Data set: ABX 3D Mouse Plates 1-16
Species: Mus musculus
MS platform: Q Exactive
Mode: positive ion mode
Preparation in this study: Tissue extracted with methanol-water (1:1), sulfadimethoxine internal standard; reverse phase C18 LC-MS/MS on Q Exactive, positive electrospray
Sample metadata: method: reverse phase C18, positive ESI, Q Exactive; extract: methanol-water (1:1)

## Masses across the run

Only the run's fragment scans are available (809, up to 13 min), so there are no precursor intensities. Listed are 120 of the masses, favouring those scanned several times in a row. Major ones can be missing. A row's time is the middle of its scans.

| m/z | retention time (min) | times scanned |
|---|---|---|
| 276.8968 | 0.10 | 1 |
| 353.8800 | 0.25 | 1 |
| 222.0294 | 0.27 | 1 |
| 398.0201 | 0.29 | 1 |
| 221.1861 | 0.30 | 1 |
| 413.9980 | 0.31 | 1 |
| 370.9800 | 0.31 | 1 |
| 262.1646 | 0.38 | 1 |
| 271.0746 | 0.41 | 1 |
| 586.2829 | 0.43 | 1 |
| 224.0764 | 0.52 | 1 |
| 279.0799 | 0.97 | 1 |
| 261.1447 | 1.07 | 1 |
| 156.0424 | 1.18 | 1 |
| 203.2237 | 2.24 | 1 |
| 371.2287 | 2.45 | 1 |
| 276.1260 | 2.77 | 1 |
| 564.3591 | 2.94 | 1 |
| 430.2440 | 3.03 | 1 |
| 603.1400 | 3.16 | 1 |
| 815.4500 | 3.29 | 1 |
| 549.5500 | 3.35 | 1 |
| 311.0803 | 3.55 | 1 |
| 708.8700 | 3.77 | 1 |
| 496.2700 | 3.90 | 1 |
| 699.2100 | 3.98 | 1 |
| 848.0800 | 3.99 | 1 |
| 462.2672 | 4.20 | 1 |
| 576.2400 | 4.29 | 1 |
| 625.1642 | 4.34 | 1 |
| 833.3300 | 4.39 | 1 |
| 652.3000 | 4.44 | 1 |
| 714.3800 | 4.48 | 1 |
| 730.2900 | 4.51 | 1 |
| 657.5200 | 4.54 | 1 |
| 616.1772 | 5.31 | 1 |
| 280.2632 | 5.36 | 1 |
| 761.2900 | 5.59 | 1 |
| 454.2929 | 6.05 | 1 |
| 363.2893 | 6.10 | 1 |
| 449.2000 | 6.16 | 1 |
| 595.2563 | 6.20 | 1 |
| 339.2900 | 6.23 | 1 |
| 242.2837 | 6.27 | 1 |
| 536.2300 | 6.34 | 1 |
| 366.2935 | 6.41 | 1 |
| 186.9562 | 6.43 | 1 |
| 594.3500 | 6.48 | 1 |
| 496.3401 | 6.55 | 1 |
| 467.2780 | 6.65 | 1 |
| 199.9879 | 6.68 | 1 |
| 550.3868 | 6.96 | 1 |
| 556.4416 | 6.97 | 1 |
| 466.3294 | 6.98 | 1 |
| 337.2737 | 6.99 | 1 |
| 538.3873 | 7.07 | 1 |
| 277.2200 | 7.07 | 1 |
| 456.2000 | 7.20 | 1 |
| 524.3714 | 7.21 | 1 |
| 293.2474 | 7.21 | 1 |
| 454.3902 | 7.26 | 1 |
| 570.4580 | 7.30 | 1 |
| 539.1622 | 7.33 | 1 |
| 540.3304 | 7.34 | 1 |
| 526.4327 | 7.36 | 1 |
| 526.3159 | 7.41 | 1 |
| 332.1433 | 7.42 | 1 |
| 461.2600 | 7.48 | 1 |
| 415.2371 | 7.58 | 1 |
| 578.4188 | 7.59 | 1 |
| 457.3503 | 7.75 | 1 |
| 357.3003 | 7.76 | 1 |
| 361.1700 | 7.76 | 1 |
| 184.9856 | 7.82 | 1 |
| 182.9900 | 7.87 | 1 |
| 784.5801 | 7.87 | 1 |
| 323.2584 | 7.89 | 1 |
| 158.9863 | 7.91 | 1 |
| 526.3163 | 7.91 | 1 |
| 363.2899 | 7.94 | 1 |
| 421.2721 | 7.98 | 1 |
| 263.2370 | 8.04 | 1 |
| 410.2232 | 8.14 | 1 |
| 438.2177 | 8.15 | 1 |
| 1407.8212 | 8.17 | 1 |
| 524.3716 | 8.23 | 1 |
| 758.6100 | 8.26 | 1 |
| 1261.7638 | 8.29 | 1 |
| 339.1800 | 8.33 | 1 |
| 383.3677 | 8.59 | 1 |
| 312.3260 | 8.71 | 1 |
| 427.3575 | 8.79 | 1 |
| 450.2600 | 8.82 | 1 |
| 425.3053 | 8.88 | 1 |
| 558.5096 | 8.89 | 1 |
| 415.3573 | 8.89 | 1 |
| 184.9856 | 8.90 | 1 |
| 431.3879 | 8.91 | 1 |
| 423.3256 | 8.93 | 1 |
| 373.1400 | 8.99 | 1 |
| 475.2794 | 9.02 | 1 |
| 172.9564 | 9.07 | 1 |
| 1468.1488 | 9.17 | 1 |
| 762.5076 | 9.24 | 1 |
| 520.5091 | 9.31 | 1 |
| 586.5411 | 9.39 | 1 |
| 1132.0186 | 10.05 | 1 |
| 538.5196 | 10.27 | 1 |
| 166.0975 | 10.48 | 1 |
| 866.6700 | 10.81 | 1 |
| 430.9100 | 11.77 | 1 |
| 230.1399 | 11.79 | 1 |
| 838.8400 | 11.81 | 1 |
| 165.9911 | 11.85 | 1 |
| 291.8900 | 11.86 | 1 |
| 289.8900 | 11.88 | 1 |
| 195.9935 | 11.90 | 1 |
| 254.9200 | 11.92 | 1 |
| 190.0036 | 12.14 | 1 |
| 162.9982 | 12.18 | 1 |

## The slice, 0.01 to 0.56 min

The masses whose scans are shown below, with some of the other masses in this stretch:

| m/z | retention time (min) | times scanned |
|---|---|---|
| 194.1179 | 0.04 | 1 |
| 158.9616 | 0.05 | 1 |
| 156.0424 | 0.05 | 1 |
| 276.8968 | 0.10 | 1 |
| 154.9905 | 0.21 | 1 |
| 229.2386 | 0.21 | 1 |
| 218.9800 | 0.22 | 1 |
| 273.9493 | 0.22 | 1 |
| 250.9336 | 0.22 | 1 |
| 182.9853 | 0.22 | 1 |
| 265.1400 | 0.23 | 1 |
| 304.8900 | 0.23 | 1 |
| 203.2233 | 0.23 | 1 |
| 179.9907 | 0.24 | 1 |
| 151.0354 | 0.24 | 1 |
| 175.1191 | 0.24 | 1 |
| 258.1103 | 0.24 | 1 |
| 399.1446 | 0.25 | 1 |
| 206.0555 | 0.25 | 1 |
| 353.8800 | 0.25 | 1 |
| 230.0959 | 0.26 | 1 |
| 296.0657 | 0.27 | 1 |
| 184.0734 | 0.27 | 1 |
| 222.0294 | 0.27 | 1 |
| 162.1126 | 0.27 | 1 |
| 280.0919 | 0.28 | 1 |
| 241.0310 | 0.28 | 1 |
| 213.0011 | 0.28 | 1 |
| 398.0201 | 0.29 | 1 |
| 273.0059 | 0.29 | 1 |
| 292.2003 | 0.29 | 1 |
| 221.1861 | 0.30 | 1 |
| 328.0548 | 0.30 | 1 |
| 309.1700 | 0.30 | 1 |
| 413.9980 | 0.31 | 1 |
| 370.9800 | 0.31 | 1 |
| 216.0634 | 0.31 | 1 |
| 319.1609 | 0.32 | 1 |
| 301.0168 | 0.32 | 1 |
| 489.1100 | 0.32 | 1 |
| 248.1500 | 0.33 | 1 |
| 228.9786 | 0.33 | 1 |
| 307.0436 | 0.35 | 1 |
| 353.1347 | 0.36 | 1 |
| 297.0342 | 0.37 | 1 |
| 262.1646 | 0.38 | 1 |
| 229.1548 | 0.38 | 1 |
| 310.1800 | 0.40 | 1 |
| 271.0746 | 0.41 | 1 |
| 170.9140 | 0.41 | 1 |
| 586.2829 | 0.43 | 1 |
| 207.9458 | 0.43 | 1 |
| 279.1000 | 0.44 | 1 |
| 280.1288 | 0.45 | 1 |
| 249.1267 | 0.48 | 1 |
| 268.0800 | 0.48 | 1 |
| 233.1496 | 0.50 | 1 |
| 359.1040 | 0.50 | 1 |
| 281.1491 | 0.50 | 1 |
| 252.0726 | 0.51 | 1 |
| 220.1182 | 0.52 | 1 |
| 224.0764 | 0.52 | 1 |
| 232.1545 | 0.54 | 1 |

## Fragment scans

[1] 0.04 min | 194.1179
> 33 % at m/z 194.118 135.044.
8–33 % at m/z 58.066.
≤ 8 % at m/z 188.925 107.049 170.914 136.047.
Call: [M]+ of C11H16NO2; best candidate, uncertain: (4-carboxyphenyl)methyl-trimethylazanium, C[N+](C)(C)Cc1ccc(C(=O)O)cc1.
Structure candidates for C11H16NO2 [M]+, most likely first:
  (4-carboxyphenyl)methyl-trimethylazanium, C[N+](C)(C)Cc1ccc(C(=O)O)cc1: 0.57
  (3-carboxyphenyl)methyl-trimethylazanium, C[N+](C)(C)Cc1cccc(C(=O)O)c1: 0.06
  other: 0.37
Fragment ions:
  58.066 C3H8N+
  107.049 C7H7O+ loss of C4H9NO
  135.044 C8H7O2+ loss of C3H9N
  194.118 C11H16NO2+ precursor

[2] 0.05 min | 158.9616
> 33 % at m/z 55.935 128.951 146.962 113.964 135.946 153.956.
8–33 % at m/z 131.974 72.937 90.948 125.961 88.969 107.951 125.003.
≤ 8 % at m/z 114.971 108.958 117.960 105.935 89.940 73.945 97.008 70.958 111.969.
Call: Reads as salt cluster ion.

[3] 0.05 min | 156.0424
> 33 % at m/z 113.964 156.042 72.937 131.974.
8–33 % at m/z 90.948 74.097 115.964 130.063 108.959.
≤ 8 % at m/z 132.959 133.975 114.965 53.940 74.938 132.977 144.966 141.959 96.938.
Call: Reads as inorganic or metal-containing ion. A better scan would help confirm this.

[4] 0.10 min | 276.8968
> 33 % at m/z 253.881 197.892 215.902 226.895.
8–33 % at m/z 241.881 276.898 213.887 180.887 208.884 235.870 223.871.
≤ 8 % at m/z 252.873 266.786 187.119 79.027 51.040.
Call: Reads as inorganic or metal-containing ion.

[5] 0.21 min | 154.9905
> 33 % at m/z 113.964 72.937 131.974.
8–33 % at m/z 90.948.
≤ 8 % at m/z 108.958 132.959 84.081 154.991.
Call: Reads as inorganic or metal-containing ion.

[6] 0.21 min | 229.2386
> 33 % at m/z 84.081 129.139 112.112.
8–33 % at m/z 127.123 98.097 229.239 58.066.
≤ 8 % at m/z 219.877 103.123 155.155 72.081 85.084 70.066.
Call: Likely formula C12H28N4 ([M+H]+, ion C12H29N4+). Class: Organonitrogen compounds.
Structure candidates for C12H28N4 [M+H]+, most likely first:
  CC=NCCCNCCCCNCCCN: 0.48
  other: 0.52
Fragment ions:
  58.066 C3H8N+
  84.081 C5H10N+
  98.097 C6H12N+
  103.123 C5H15N2+
  112.112 C7H14N+
  127.123 C7H15N2+
  129.139 C7H17N2+
  229.239 C12H29N4+ precursor

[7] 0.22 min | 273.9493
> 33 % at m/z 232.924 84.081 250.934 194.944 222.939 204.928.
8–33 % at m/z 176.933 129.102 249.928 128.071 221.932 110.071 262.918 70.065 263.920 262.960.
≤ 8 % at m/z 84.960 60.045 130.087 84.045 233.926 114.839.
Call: Fragments with one fitting formula: 70.065 C4H8N+, 60.045 C2H6NO+. No confident formula. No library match.

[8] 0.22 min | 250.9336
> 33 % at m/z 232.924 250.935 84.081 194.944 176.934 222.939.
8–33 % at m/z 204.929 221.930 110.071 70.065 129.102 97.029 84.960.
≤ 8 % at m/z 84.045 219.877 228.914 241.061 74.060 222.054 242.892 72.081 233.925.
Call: Reads as inorganic or metal-containing ion.

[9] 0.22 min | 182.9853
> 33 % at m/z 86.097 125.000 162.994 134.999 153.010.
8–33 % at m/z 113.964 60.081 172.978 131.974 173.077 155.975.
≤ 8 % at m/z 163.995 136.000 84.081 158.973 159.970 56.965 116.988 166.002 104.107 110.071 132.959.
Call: Reads as inorganic or metal-containing ion. A better scan would help confirm this.

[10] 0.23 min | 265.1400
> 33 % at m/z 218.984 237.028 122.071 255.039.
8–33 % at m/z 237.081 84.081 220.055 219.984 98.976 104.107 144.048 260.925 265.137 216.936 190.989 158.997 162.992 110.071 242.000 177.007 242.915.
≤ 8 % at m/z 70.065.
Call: Fragments with one fitting formula: 122.071 C6H8N3+, 110.071 C5H8N3+, 104.107 C5H14NO+, 84.081 C5H10N+, 70.065 C4H8N+. Often a marker: 104.107 (choline), 84.081 (lysine or pipecolate immonium); isomers are possible. No confident formula. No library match.

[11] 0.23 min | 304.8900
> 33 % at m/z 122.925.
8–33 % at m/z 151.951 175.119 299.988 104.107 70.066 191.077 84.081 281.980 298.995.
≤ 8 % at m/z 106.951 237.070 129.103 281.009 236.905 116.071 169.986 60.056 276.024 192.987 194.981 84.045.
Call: Reads as inorganic or metal-containing ion. A better scan would help confirm this.

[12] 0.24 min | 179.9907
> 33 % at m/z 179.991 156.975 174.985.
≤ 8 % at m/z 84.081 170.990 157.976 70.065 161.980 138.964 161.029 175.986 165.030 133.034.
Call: Reads as inorganic or metal-containing ion.

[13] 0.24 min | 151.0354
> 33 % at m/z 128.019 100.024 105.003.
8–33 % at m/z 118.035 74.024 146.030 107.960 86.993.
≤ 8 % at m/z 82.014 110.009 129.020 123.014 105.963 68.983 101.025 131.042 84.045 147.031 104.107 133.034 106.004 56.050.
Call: Probably not a sample metabolite as such: magnesium adduct ion, MgC5H7N2O2+.

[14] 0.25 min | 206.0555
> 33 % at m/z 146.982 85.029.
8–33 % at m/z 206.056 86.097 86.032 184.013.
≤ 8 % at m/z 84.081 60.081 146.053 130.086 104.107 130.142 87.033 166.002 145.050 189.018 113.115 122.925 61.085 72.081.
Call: [M+Na]+ of C5H14NO4P; best candidate, uncertain: Phosphocholine, C[N+](C)(C)CCOP(=O)([O-])O.
Structure candidates for C5H14NO4P [M+Na]+, most likely first:
  Phosphocholine, C[N+](C)(C)CCOP(=O)([O-])O: 0.66
  other: 0.34
Fragment ions:
  60.081 C3H10N+
  84.081 C5H10N+
  86.097 C5H12N+
  146.982 C2H5NaO4P+ loss of C3H9N
  206.056 C5H14NNaO4P+ precursor

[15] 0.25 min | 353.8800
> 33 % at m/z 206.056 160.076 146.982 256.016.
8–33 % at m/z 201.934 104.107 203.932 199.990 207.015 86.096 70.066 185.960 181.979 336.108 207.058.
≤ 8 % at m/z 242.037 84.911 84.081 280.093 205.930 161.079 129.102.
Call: Fragments with one fitting formula: 104.107 C5H14NO+, 86.096 C5H12N+, 70.066 C4H8N+. Often a marker: 104.107 (choline); isomers are possible. No confident formula. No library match.

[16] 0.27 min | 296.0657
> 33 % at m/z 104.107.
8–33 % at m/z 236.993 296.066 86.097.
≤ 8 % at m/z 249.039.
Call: Likely Glycero-3-phosphocholine, C[N+](C)(C)CCOP(=O)([O-])OCC(O)CO (C8H20NO6P, [M+K]+). Class: Glycerophospholipids.
Structure candidates for C8H20NO6P [M+K]+, most likely first:
  Glycero-3-phosphocholine, C[N+](C)(C)CCOP(=O)([O-])OCC(O)CO: 0.87
  other: 0.13
Fragment ions:
  86.097 C5H12N+
  104.107 C5H14NO+ choline
  236.993 C5H11KO6P+ (piece *CCOP(=O)([O-])OCC(O)CO)
  296.066 C8H20KNO6P+ precursor

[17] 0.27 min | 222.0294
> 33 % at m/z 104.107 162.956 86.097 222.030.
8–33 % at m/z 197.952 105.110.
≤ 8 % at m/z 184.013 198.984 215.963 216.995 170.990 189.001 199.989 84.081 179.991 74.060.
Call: Elutes with scan 14, and together they fit one molecule, C5H14NO4P, as [M+Na]+ there and [M+K]+ here. Likely Phosphocholine, C[N+](C)(C)CCOP(=O)([O-])O (C5H14NO4P, [M+K]+).
Structure candidates for C5H14NO4P [M+K]+, most likely first:
  Phosphocholine, C[N+](C)(C)CCOP(=O)([O-])O: 0.86
  other: 0.14
Fragment ions:
  86.097 C5H12N+
  104.107 C5H14NO+ choline
  162.956 C2H5KO4P+ loss of C3H9N
  222.030 C5H14KNO4P+ precursor

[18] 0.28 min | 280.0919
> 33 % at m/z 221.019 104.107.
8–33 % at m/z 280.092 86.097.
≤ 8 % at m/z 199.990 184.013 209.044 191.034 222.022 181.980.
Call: Comes out with scan 16, and the two masses fit one molecule, C8H20NO6P, as [M+K]+ there and [M+Na]+ here. [M+Na]+ of C8H20NO6P: Glycero-3-phosphocholine, C[N+](C)(C)CCOP(=O)([O-])OCC(O)CO. Class: Glycerophospholipids.
Structure candidates for C8H20NO6P [M+Na]+, most likely first:
  Glycero-3-phosphocholine, C[N+](C)(C)CCOP(=O)([O-])OCC(O)CO: 0.98
  other: 0.02
Fragment ions:
  86.097 C5H12N+
  104.107 C5H14NO+ choline
  221.019 C5H11NaO6P+ (piece *CCOP(=O)([O-])OCC(O)CO)
  280.092 C8H20NNaO6P+ precursor

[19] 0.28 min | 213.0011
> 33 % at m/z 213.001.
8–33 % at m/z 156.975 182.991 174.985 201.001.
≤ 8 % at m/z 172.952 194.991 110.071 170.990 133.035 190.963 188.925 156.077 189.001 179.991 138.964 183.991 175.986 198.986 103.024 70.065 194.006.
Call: Neutral losses: H2O to 194.991, CH2O to 182.991. Formula candidates: C6H6NaO7+ 0.28. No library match.

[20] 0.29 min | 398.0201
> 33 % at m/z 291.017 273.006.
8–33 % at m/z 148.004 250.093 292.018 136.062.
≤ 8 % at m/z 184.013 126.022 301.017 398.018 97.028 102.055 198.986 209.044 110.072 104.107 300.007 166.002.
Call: Fragments with one fitting formula: 136.062 C5H6N5+, 97.028 C5H5O2+. No confident formula. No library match.

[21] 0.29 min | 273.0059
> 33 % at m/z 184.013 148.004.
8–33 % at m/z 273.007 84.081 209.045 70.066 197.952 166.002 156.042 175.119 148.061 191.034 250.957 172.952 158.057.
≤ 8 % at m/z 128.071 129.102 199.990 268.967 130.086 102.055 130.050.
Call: Fragments with one fitting formula: 70.066 C4H8N+. Often a marker: 70.066 (proline immonium); isomers are possible. No confident formula. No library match.

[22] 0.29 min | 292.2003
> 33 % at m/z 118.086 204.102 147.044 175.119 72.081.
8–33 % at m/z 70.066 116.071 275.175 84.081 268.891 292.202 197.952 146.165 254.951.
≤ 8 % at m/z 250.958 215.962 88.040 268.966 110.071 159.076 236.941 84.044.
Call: Ion formula probably C14H27N3NaO2+. Another ion of the same compound would help confirm this.
Fragment ions:
  70.066 C4H8N+
  72.081 C4H10N+
  84.044 C4H6NO+
  84.081 C5H10N+
  88.040 C3H6NO2+
  110.071 C5H8N3+
  116.071 C5H10NO2+
  118.086 C5H12NO2+
  146.165 C7H20N3+
  147.044 C9H7O2+
  292.202 C14H27N3NaO2+ precursor

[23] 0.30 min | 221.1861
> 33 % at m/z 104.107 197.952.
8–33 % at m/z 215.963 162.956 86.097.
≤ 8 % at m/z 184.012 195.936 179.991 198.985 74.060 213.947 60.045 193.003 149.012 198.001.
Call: Fragments with one fitting formula: 104.107 C5H14NO+, 86.097 C5H12N+. Often a marker: 104.107 (choline), 86.097 (leucine or isoleucine immonium); isomers are possible. No confident formula. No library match.

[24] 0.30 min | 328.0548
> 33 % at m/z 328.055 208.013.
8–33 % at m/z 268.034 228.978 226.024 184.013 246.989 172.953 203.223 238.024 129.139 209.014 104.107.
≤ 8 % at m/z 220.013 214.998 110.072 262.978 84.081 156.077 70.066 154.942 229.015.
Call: Neutral losses: C2H4O2 to 268.034. Fragments with one fitting formula: 156.077 C6H10N3O2+, 110.072 C5H8N3+, 104.107 C5H14NO+, 84.081 C5H10N+, 70.066 C4H8N+. No confident formula. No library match.

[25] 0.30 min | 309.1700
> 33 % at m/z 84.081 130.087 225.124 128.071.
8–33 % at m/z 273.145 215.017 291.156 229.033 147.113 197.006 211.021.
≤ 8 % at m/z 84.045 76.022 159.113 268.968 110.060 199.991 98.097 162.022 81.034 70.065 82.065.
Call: Fragments with one fitting formula: 147.113 C6H15N2O2+, 130.087 C6H12NO2+, 128.071 C6H10NO2+, 84.081 C5H10N+, 84.045 C4H6NO+. Often a marker: 84.081 (lysine or pipecolate immonium); isomers are possible. No confident formula. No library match.

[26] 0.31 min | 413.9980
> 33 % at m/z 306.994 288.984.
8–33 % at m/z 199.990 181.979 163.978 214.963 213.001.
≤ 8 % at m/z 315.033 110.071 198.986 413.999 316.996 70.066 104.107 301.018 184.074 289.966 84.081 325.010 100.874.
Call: Fragments with one fitting formula: 110.071 C5H8N3+. Formula candidates: C15H13ClN3O5S2+ 0.11. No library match.

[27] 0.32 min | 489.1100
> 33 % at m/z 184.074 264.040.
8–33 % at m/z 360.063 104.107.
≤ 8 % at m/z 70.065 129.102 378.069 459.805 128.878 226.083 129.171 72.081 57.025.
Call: Fragments with one fitting formula: 104.107 C5H14NO+, 70.065 C4H8N+. Often a marker: 104.107 (choline); isomers are possible. No confident formula. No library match.

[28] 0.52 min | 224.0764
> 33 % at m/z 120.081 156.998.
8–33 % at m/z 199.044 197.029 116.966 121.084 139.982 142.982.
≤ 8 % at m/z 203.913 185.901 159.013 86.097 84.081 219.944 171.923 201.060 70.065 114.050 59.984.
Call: Ion formula probably C7H14NO7+. Possibly formed in the source. Much of the strong signal is not assigned to this ion.

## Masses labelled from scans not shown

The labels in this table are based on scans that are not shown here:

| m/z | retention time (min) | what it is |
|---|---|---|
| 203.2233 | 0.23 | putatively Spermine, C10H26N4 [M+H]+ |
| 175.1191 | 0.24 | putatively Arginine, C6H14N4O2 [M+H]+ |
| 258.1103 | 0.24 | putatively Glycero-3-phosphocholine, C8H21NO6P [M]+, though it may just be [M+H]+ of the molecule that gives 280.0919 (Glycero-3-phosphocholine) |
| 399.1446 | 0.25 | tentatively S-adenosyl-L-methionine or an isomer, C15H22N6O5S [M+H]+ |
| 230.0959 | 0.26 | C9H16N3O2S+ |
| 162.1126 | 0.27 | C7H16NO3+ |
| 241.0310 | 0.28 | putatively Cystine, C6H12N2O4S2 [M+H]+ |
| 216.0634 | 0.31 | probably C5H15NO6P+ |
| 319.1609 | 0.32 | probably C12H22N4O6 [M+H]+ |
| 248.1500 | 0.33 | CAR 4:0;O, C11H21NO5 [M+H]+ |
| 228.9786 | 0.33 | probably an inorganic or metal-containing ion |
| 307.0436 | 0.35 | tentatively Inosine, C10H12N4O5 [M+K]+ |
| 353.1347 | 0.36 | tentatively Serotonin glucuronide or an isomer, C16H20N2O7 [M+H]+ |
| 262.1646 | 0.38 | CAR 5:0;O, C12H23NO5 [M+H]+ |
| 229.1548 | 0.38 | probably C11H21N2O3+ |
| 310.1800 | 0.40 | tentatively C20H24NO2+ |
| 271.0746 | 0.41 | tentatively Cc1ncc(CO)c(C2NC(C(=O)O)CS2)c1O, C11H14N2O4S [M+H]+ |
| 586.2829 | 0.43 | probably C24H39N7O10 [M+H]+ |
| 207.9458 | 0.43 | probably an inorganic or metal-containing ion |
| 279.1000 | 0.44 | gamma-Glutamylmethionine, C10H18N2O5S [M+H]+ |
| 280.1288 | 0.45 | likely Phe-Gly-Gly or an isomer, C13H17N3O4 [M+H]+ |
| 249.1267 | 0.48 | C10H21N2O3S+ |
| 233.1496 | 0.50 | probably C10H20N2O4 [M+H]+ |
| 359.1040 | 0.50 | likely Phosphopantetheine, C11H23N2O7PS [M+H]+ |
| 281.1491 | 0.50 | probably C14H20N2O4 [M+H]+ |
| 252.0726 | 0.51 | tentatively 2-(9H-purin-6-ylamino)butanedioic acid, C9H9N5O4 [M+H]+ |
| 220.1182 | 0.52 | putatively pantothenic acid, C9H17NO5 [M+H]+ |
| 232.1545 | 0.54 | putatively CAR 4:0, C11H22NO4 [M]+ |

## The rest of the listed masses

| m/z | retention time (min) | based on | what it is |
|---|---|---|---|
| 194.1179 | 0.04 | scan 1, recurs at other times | tentatively (4-carboxyphenyl)methyl-trimethylazanium, C11H16NO2 [M]+, usually a lab contaminant (perhaps background, or a peak's tail) |
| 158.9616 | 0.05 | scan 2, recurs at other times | probably a salt cluster ion (perhaps background, or a peak's tail) |
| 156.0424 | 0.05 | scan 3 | probably an inorganic or metal-containing ion |
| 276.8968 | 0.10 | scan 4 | probably an inorganic or metal-containing ion |
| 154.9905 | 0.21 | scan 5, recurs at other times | probably an inorganic or metal-containing ion (perhaps background, or a peak's tail) |
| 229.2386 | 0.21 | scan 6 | probably C12H28N4 [M+H]+ |
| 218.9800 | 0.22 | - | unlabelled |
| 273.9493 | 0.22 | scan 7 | unlabelled |
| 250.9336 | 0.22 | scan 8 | probably an inorganic or metal-containing ion |
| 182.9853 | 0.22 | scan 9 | probably an inorganic or metal-containing ion |
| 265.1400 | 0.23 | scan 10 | unlabelled |
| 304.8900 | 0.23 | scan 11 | probably an inorganic or metal-containing ion |
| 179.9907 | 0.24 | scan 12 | probably an inorganic or metal-containing ion |
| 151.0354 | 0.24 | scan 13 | probably a magnesium adduct ion |
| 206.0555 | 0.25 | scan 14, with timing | probably [M+Na]+ of the molecule that gives 222.0294 (likely Phosphocholine) |
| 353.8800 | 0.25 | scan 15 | unlabelled |
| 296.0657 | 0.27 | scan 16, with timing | probably [M+K]+ of the molecule that gives 280.0919 (Glycero-3-phosphocholine) |
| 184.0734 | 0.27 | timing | probably [M+H]+ of the molecule that gives 222.0294 (likely Phosphocholine) |
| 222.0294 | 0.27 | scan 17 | likely Phosphocholine, C5H14NO4P [M+K]+ |
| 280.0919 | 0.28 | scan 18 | Glycero-3-phosphocholine, C8H20NO6P [M+Na]+ |
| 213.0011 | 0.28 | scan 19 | unlabelled |
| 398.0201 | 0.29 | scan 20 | unlabelled |
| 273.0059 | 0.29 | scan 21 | unlabelled |
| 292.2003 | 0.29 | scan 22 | tentatively C14H27N3NaO2+ |
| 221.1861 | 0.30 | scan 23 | unlabelled |
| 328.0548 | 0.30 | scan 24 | unlabelled |
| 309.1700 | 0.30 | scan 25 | unlabelled |
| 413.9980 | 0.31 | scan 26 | unlabelled |
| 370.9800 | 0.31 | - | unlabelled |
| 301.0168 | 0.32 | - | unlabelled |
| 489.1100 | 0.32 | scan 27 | unlabelled |
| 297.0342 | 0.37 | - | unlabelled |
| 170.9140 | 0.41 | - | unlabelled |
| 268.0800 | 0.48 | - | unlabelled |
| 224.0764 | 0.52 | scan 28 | tentatively C7H14NO7+ (the spectrum may be mixed) |

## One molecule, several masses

- At 0.27 min, 3 masses probably come from one molecule, likely Phosphocholine (C5H14NO4P): 222.0294 [M+K]+, 184.0734 [M+H]+ and 206.0555 [M+Na]+.
- At 0.28 min, 2 masses probably come from one molecule, Glycero-3-phosphocholine (C8H20NO6P): 280.0919 [M+Na]+ and 296.0657 [M+K]+.